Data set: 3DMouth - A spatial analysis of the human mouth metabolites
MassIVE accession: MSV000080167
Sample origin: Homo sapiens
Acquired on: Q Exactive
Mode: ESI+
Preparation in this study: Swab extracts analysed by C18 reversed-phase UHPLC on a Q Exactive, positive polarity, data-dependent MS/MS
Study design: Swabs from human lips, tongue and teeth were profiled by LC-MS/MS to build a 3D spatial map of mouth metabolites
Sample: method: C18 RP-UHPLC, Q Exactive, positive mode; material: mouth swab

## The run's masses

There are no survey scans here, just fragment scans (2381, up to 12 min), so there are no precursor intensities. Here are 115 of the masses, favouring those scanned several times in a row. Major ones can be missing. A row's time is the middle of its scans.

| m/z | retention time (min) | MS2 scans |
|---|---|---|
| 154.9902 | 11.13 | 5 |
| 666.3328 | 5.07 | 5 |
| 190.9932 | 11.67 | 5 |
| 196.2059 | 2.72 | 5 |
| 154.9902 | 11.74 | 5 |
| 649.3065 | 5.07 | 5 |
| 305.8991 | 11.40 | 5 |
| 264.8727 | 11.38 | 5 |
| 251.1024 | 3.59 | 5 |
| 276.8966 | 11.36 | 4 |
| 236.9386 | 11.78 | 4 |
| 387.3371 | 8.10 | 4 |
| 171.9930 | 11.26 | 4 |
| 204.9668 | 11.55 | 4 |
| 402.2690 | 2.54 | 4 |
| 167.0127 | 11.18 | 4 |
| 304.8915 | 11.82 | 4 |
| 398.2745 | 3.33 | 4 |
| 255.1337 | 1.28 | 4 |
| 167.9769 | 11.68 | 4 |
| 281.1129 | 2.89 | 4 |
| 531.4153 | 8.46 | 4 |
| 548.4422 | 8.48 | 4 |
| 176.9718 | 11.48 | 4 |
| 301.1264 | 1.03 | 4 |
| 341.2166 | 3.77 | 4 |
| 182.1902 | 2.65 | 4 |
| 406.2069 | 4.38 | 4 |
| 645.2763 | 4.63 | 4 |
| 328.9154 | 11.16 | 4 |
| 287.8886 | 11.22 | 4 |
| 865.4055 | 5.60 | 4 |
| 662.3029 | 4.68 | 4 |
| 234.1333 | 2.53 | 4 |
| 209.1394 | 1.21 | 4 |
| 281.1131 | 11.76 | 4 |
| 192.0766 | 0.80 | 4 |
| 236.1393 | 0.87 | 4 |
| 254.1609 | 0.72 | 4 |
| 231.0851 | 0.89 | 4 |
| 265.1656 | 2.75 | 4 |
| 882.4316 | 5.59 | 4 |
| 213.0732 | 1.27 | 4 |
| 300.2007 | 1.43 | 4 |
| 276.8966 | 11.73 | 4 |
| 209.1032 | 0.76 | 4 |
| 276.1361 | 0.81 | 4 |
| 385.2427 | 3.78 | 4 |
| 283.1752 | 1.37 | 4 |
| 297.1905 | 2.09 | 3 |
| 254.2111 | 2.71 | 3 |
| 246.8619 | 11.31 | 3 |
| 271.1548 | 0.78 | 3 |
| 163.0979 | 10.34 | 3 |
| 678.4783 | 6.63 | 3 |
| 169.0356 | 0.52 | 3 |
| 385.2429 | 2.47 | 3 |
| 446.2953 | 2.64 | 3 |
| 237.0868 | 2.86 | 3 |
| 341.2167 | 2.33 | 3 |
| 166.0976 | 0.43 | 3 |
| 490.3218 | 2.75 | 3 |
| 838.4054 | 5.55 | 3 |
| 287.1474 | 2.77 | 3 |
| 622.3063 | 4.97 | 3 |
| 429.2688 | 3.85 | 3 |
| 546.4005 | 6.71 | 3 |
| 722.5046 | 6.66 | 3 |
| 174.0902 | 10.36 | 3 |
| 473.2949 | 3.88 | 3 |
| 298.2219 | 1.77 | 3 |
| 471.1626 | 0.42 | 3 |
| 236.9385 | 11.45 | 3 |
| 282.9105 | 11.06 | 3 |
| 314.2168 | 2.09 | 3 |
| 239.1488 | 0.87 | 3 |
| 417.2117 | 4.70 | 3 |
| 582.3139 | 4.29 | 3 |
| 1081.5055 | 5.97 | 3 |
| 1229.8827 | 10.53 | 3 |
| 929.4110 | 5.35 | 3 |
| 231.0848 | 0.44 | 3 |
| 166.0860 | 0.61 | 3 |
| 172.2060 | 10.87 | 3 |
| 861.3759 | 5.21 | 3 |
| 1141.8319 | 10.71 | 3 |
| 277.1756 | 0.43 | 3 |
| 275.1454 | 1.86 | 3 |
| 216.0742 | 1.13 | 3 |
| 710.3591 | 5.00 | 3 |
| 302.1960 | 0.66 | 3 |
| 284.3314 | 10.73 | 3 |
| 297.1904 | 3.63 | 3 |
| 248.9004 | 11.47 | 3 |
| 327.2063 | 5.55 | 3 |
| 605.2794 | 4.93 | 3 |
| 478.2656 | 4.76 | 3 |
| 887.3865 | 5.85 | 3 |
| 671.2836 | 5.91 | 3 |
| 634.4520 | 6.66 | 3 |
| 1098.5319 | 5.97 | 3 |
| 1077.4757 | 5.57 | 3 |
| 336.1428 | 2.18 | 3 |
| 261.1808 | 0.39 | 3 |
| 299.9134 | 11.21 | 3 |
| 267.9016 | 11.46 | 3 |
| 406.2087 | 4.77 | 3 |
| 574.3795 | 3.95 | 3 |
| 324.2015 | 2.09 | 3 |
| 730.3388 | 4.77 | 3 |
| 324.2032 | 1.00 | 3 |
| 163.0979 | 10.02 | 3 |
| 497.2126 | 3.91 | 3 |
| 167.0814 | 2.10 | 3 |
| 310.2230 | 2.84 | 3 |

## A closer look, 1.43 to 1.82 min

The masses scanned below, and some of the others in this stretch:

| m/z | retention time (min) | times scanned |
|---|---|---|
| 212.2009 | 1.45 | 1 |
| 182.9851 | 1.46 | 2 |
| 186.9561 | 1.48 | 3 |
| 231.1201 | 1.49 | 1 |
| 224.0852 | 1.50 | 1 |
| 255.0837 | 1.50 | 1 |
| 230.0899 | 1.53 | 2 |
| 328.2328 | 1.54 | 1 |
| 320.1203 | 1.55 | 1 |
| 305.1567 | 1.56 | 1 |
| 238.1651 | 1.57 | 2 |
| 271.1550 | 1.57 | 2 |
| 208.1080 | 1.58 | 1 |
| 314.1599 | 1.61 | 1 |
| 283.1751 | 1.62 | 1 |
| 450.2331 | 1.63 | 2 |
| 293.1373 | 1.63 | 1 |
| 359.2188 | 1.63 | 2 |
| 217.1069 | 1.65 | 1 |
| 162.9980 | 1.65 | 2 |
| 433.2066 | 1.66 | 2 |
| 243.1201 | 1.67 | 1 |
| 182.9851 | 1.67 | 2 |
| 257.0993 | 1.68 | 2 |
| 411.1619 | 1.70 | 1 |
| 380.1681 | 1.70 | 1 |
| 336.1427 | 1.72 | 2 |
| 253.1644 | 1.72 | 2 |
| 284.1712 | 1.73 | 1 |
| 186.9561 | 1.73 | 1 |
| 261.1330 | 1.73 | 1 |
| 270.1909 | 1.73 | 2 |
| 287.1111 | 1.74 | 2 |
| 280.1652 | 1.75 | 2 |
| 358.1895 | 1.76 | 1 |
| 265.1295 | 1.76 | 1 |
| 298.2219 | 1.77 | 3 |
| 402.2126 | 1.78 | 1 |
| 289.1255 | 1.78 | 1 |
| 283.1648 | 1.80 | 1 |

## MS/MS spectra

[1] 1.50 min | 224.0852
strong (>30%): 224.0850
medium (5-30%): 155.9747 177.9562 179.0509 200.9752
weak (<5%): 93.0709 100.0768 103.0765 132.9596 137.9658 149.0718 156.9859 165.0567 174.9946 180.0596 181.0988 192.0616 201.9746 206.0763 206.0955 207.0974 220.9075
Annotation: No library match. No confident formula. Mass differences fit H2O to 206.0763. By mass alone: 93.0709 C7H9+.

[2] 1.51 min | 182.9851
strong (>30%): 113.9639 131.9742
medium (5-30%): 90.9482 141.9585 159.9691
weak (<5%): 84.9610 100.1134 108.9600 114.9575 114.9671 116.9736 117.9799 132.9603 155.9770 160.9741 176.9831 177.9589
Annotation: Likely inorganic or metal-containing ion. (p = 0.80)

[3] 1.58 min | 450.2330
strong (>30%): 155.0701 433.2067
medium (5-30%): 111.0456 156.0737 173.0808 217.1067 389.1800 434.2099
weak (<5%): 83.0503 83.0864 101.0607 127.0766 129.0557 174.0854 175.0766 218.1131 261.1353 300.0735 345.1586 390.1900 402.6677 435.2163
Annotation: [M+NH4]+ of C20H32O10, probably 1,4,7,14,17,20-hexaoxacyclohexacosane-8,13,21,26-tetrone, O=C1CCCCC(=O)OCCOCCOC(=O)CCCCC(=O)OCCOCCO1. (p = 0.74). Class: Carboxylic acids and derivatives.
Ranked candidates for C20H32O10 [M+NH4]+: 1,4,7,14,17,20-hexaoxacyclohexacosane-8,13,21,26-tetrone, O=C1CCCCC(=O)OCCOCCOC(=O)CCCCC(=O)OCCOCCO1: 74%; other: 26%
Assigned peaks: 433.2067 C20H33O10+; 389.1800 C18H29O9+; 217.1067 C10H17O5+; 111.0456 C6H7O2+

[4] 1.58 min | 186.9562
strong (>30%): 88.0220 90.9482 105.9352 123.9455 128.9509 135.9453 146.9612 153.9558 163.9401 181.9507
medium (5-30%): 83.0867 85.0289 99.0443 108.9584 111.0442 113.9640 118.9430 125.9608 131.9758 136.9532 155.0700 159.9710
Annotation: Likely inorganic or metal-containing ion. (p = 0.80)

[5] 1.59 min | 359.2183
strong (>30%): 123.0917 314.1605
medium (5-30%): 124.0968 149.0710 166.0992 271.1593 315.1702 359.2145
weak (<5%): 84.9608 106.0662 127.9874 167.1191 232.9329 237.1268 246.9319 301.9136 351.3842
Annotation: Best ion formula, uncertain: C18H27N6O2+. (p = 0.65).
Assigned peaks: 314.1605 C16H20N5O2+; 149.0710 C8H9N2O+; 123.0917 C7H11N2+

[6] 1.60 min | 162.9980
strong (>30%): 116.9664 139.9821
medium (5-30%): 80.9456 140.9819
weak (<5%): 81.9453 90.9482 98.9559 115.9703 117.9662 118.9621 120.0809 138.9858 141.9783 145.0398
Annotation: Likely inorganic or metal-containing ion. (p = 0.80)

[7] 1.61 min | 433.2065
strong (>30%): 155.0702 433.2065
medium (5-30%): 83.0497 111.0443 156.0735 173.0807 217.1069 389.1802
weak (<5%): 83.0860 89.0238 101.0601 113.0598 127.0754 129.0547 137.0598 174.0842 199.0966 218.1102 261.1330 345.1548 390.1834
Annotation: [M+H]+ of C20H32O10; best candidate, uncertain: 1,4,7,14,17,20-hexaoxacyclohexacosane-8,13,21,26-tetrone, O=C1CCCCC(=O)OCCOCCOC(=O)CCCCC(=O)OCCOCCO1. (p = 0.67). Class: Carboxylic acids and derivatives.
Ranked candidates for C20H32O10 [M+H]+: 1,4,7,14,17,20-hexaoxacyclohexacosane-8,13,21,26-tetrone, O=C1CCCCC(=O)OCCOCCOC(=O)CCCCC(=O)OCCOCCO1: 67%; other: 33%
Assigned peaks: 433.2065 C20H33O10+ (precursor); 389.1802 C18H29O9+; 217.1069 C10H17O5+; 127.0754 C7H11O2+; 111.0443 C6H7O2+; 83.0497 C5H7O+

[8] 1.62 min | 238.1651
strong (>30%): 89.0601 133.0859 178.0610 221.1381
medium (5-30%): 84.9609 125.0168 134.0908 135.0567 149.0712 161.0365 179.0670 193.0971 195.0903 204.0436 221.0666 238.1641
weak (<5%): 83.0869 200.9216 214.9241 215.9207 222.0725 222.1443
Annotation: [M+NH4]+ of C10H20O5; best candidate, uncertain: 15-Crown-5, C1COCCOCCOCCOCCO1. (p = 0.58).
Ranked candidates: 15-Crown-5, C1COCCOCCOCCOCCO1 as [M+NH4]+: 58%; 2-[2-[2-[2-(2-aminoethoxy)ethoxy]ethoxy]ethoxy]ethanol, NCCOCCOCCOCCOCCO as [M+H]+: 5%; other: 37%
Assigned peaks: 238.1641 C10H24NO5+ (precursor); 221.1381 C10H21O5+; 89.0601 C4H9O2+

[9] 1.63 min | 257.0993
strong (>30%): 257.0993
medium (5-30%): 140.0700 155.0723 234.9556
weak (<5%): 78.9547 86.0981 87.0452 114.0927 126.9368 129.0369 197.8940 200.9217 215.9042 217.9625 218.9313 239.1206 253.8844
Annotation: Ion formula C10H18NaO6+; adduct and structure open. Another ion of the same compound would help confirm this.

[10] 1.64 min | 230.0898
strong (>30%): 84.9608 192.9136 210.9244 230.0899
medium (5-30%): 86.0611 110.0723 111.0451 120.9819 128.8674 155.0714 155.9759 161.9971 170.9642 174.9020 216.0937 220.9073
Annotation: Ion formula C10H13N3NaO2+; adduct and structure open. Another ion of the same compound would help confirm this.

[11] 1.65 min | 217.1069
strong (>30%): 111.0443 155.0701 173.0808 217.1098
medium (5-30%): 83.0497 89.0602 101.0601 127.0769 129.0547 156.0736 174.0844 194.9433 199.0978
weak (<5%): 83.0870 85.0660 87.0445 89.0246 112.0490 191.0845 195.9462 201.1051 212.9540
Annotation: Best ion formula, uncertain: C10H17O5+. (p = 0.86).
Assigned peaks: 217.1098 C10H17O5+ (precursor); 199.0978 C10H15O4+; 129.0547 C6H9O3+; 127.0769 C7H11O2+; 111.0443 C6H7O2+; 101.0601 C5H9O2+; 89.0602 C4H9O2+; 87.0445 C4H7O2+; 83.0497 C5H7O+

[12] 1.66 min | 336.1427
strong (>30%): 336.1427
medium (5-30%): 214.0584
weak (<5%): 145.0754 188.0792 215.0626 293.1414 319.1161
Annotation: C16H19N5NaO2+; most likely C16H19N5O2 as [M+Na]+. No structure assigned. (p = 0.82).
Assigned peaks: 336.1427 C16H19N5NaO2+ (precursor); 319.1161 C16H16N4NaO2+; 293.1414 C15H18N4NaO+; 214.0584 C9H9N3NaO2+; 188.0792 C8H11N3NaO+

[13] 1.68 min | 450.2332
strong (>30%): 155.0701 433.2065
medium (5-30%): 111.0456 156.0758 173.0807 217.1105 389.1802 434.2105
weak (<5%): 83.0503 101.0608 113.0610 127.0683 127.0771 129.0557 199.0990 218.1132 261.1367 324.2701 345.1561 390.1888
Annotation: [M+NH4]+ of C20H32O10, probably 1,4,7,14,17,20-hexaoxacyclohexacosane-8,13,21,26-tetrone, O=C1CCCCC(=O)OCCOCCOC(=O)CCCCC(=O)OCCOCCO1. (p = 0.74). Class: Carboxylic acids and derivatives.
Ranked candidates for C20H32O10 [M+NH4]+: 1,4,7,14,17,20-hexaoxacyclohexacosane-8,13,21,26-tetrone, O=C1CCCCC(=O)OCCOCCOC(=O)CCCCC(=O)OCCOCCO1: 74%; other: 26%
Assigned peaks: 433.2065 C20H33O10+; 389.1802 C18H29O9+; 127.0771 C7H11O2+; 111.0456 C6H7O2+

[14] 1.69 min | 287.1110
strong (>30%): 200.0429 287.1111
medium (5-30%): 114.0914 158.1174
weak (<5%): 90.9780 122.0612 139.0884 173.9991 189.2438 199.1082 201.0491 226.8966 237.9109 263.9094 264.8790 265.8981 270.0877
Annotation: C12H16N4NaO3+; most likely C12H16N4O3 as [M+Na]+. No structure assigned. Another ion of the same compound would help confirm this. (p = 0.80).
Assigned peaks: 287.1111 C12H16N4NaO3+ (precursor); 200.0429 C8H7N3NaO2+; 139.0884 C7H11N2O+; 114.0914 C6H12NO+

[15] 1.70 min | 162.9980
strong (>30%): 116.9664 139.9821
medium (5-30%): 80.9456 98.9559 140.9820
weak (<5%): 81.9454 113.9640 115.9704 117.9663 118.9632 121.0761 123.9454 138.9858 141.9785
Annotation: Likely inorganic or metal-containing ion. (p = 0.80)

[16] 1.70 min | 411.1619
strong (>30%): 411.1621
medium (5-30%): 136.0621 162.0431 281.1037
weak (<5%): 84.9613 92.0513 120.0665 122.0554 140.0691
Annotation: C16H23N6O7+; most likely C16H22N6O7 as [M+H]+. No structure assigned. This scan alone may not settle the call. (p = 0.73).
Assigned peaks: 411.1621 C16H23N6O7+ (precursor); 120.0665 C4H10NO3+; 92.0513 C6H6N+

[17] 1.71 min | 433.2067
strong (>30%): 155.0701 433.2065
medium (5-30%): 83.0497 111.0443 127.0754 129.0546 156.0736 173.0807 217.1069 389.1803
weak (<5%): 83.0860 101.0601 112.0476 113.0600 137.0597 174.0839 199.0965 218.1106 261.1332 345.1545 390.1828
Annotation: [M+H]+ of C20H32O10; best candidate, uncertain: 1,4,7,14,17,20-hexaoxacyclohexacosane-8,13,21,26-tetrone, O=C1CCCCC(=O)OCCOCCOC(=O)CCCCC(=O)OCCOCCO1. (p = 0.67). Class: Carboxylic acids and derivatives.
Ranked candidates for C20H32O10 [M+H]+: 1,4,7,14,17,20-hexaoxacyclohexacosane-8,13,21,26-tetrone, O=C1CCCCC(=O)OCCOCCOC(=O)CCCCC(=O)OCCOCCO1: 67%; other: 33%
Assigned peaks: 433.2065 C20H33O10+ (precursor); 389.1803 C18H29O9+; 217.1069 C10H17O5+; 129.0546 C6H9O3+; 127.0754 C7H11O2+; 111.0443 C6H7O2+; 83.0497 C5H7O+

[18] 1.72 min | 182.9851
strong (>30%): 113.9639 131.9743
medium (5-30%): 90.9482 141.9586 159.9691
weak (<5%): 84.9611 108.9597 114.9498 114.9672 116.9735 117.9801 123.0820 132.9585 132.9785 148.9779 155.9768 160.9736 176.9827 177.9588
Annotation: Likely inorganic or metal-containing ion. (p = 0.80)

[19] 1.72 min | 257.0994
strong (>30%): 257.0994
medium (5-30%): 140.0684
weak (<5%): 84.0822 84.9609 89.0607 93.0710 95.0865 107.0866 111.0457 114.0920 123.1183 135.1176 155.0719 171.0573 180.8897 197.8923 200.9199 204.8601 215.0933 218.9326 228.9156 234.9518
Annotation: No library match. No confident formula. By mass alone: 123.1183 C9H15+, 107.0866 C8H11+, 95.0865 C7H11+, 93.0710 C7H9+, 89.0607 C4H9O2+, 84.0822 C5H10N+.

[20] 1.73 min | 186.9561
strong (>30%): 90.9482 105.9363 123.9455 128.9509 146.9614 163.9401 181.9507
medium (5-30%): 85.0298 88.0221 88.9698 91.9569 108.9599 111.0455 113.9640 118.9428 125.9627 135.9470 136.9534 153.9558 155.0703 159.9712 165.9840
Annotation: Likely inorganic or metal-containing ion. (p = 0.80)

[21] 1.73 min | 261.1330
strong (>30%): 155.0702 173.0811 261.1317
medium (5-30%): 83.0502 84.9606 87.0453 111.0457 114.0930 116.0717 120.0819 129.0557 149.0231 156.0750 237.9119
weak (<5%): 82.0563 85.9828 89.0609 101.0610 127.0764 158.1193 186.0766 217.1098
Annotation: Probably not a sample metabolite as such: magnesium adduct ion, MgC12H19N3O2+. (p = 0.65)

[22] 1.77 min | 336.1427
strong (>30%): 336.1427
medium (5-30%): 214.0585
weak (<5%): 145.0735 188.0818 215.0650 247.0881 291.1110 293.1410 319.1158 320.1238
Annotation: Best ion formula, uncertain: C16H19N5NaO2+. This scan alone may not settle the call. (p = 0.71).
Assigned peaks: 336.1427 C16H19N5NaO2+ (precursor); 319.1158 C16H16N4NaO2+; 293.1410 C15H18N4NaO+; 214.0585 C9H9N3NaO2+

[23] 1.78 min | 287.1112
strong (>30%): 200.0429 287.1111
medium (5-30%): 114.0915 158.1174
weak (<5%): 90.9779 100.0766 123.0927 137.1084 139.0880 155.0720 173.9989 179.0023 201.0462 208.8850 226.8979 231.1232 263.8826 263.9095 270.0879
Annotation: C12H16N4NaO3+; most likely C12H16N4O3 as [M+Na]+. No structure assigned. Another ion of the same compound would help confirm this. (p = 0.81).
Assigned peaks: 287.1111 C12H16N4NaO3+ (precursor); 200.0429 C8H7N3NaO2+; 114.0915 C6H12NO+

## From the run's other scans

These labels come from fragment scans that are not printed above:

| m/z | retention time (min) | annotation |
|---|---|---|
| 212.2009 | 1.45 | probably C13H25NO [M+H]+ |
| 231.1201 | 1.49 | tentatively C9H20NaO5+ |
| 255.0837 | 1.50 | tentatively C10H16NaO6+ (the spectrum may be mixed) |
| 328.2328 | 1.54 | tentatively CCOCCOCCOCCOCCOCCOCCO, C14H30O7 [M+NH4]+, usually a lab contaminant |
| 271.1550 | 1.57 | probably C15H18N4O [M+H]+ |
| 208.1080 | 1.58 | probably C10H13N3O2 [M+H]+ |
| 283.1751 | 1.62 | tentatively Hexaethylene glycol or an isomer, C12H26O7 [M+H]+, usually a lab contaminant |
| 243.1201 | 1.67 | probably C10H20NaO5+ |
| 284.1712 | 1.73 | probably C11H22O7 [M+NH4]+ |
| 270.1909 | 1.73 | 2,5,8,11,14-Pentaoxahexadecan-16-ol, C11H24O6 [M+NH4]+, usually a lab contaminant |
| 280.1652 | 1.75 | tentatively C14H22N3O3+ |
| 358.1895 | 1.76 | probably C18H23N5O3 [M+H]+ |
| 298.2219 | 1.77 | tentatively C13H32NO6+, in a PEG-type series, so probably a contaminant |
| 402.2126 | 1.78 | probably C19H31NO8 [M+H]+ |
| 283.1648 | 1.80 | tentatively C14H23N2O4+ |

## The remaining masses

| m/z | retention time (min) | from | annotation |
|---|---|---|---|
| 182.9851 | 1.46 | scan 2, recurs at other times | probably an inorganic or metal-containing ion (perhaps background, or a peak's tail) |
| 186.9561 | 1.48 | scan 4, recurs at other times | probably an inorganic or metal-containing ion (perhaps background, or a peak's tail) |
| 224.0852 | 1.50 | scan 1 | unknown |
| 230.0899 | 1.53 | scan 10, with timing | probably [M+Na]+ of the molecule that gives 208.1080 (C10H13N3O2) |
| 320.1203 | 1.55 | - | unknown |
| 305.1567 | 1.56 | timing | probably [M+Na]+ of the molecule that gives 283.1751 (tentatively Hexaethylene glycol or an isomer), usually a lab contaminant |
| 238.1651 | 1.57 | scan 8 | tentatively 15-Crown-5, C10H20O5 [M+NH4]+, usually a lab contaminant |
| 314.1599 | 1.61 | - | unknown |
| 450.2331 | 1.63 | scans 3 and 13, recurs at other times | likely 1,4,7,14,17,20-hexaoxacyclohexacosane-8,13,21,26-tetrone, C20H32O10 [M+NH4]+, usually a lab contaminant (perhaps background, or a peak's tail) |
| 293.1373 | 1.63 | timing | probably [M+Na]+ of the molecule that gives 271.1550 (C15H18N4O) |
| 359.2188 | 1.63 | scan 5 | tentatively C18H27N6O2+ |
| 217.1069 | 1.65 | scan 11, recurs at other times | tentatively C10H17O5+ (perhaps background, or a peak's tail) |
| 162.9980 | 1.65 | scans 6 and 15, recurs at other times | probably an inorganic or metal-containing ion (perhaps background, or a peak's tail) |
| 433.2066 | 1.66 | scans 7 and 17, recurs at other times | tentatively 1,4,7,14,17,20-hexaoxacyclohexacosane-8,13,21,26-tetrone, C20H32O10 [M+H]+, usually a lab contaminant (perhaps background, or a peak's tail) |
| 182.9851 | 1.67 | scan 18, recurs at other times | probably an inorganic or metal-containing ion (perhaps background, or a peak's tail) |
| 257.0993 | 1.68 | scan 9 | probably C10H18NaO6+ |
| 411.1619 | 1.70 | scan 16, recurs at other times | probably C16H22N6O7 [M+H]+ (perhaps background, or a peak's tail) |
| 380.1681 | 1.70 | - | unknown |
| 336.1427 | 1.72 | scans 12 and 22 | probably C16H19N5O2 [M+Na]+ |
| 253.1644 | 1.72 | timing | probably [M+H]+ of the molecule that gives 270.1909 (2,5,8,11,14-Pentaoxahexadecan-16-ol), usually a lab contaminant |
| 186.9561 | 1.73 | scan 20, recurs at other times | probably an inorganic or metal-containing ion (perhaps background, or a peak's tail) |
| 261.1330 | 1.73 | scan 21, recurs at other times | probably a magnesium adduct ion (perhaps background, or a peak's tail) |
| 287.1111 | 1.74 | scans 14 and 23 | probably C12H16N4O3 [M+Na]+ |
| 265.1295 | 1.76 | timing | probably [M+H]+ of the molecule that gives 287.1111 (C12H16N4O3) |
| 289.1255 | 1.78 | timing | probably [M+Na]+ of the molecule that gives 284.1712 (C11H22O7) |

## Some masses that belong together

- At 1.57 min, 2 masses probably come from one molecule, C15H18N4O: 271.1550 [M+H]+ and 293.1373 [M+Na]+.
- At 1.58 min, 2 masses probably come from one molecule, C10H13N3O2: 208.1080 [M+H]+ and 230.0899 [M+Na]+.
- At 1.62 min, 2 masses probably come from one molecule, tentatively Hexaethylene glycol or an isomer (C12H26O7), usually a lab contaminant: 283.1751 [M+H]+ and 305.1567 [M+Na]+.
- At 1.73 min, 2 masses probably come from one molecule, C11H22O7: 284.1712 [M+NH4]+ and 289.1255 [M+Na]+.
- At 1.73 min, 2 masses probably come from one molecule, 2,5,8,11,14-Pentaoxahexadecan-16-ol (C11H24O6), usually a lab contaminant: 270.1909 [M+NH4]+ and 253.1644 [M+H]+.
- At 1.74 min, 2 masses probably come from one molecule, C12H16N4O3: 287.1111 [M+Na]+ and 265.1295 [M+H]+.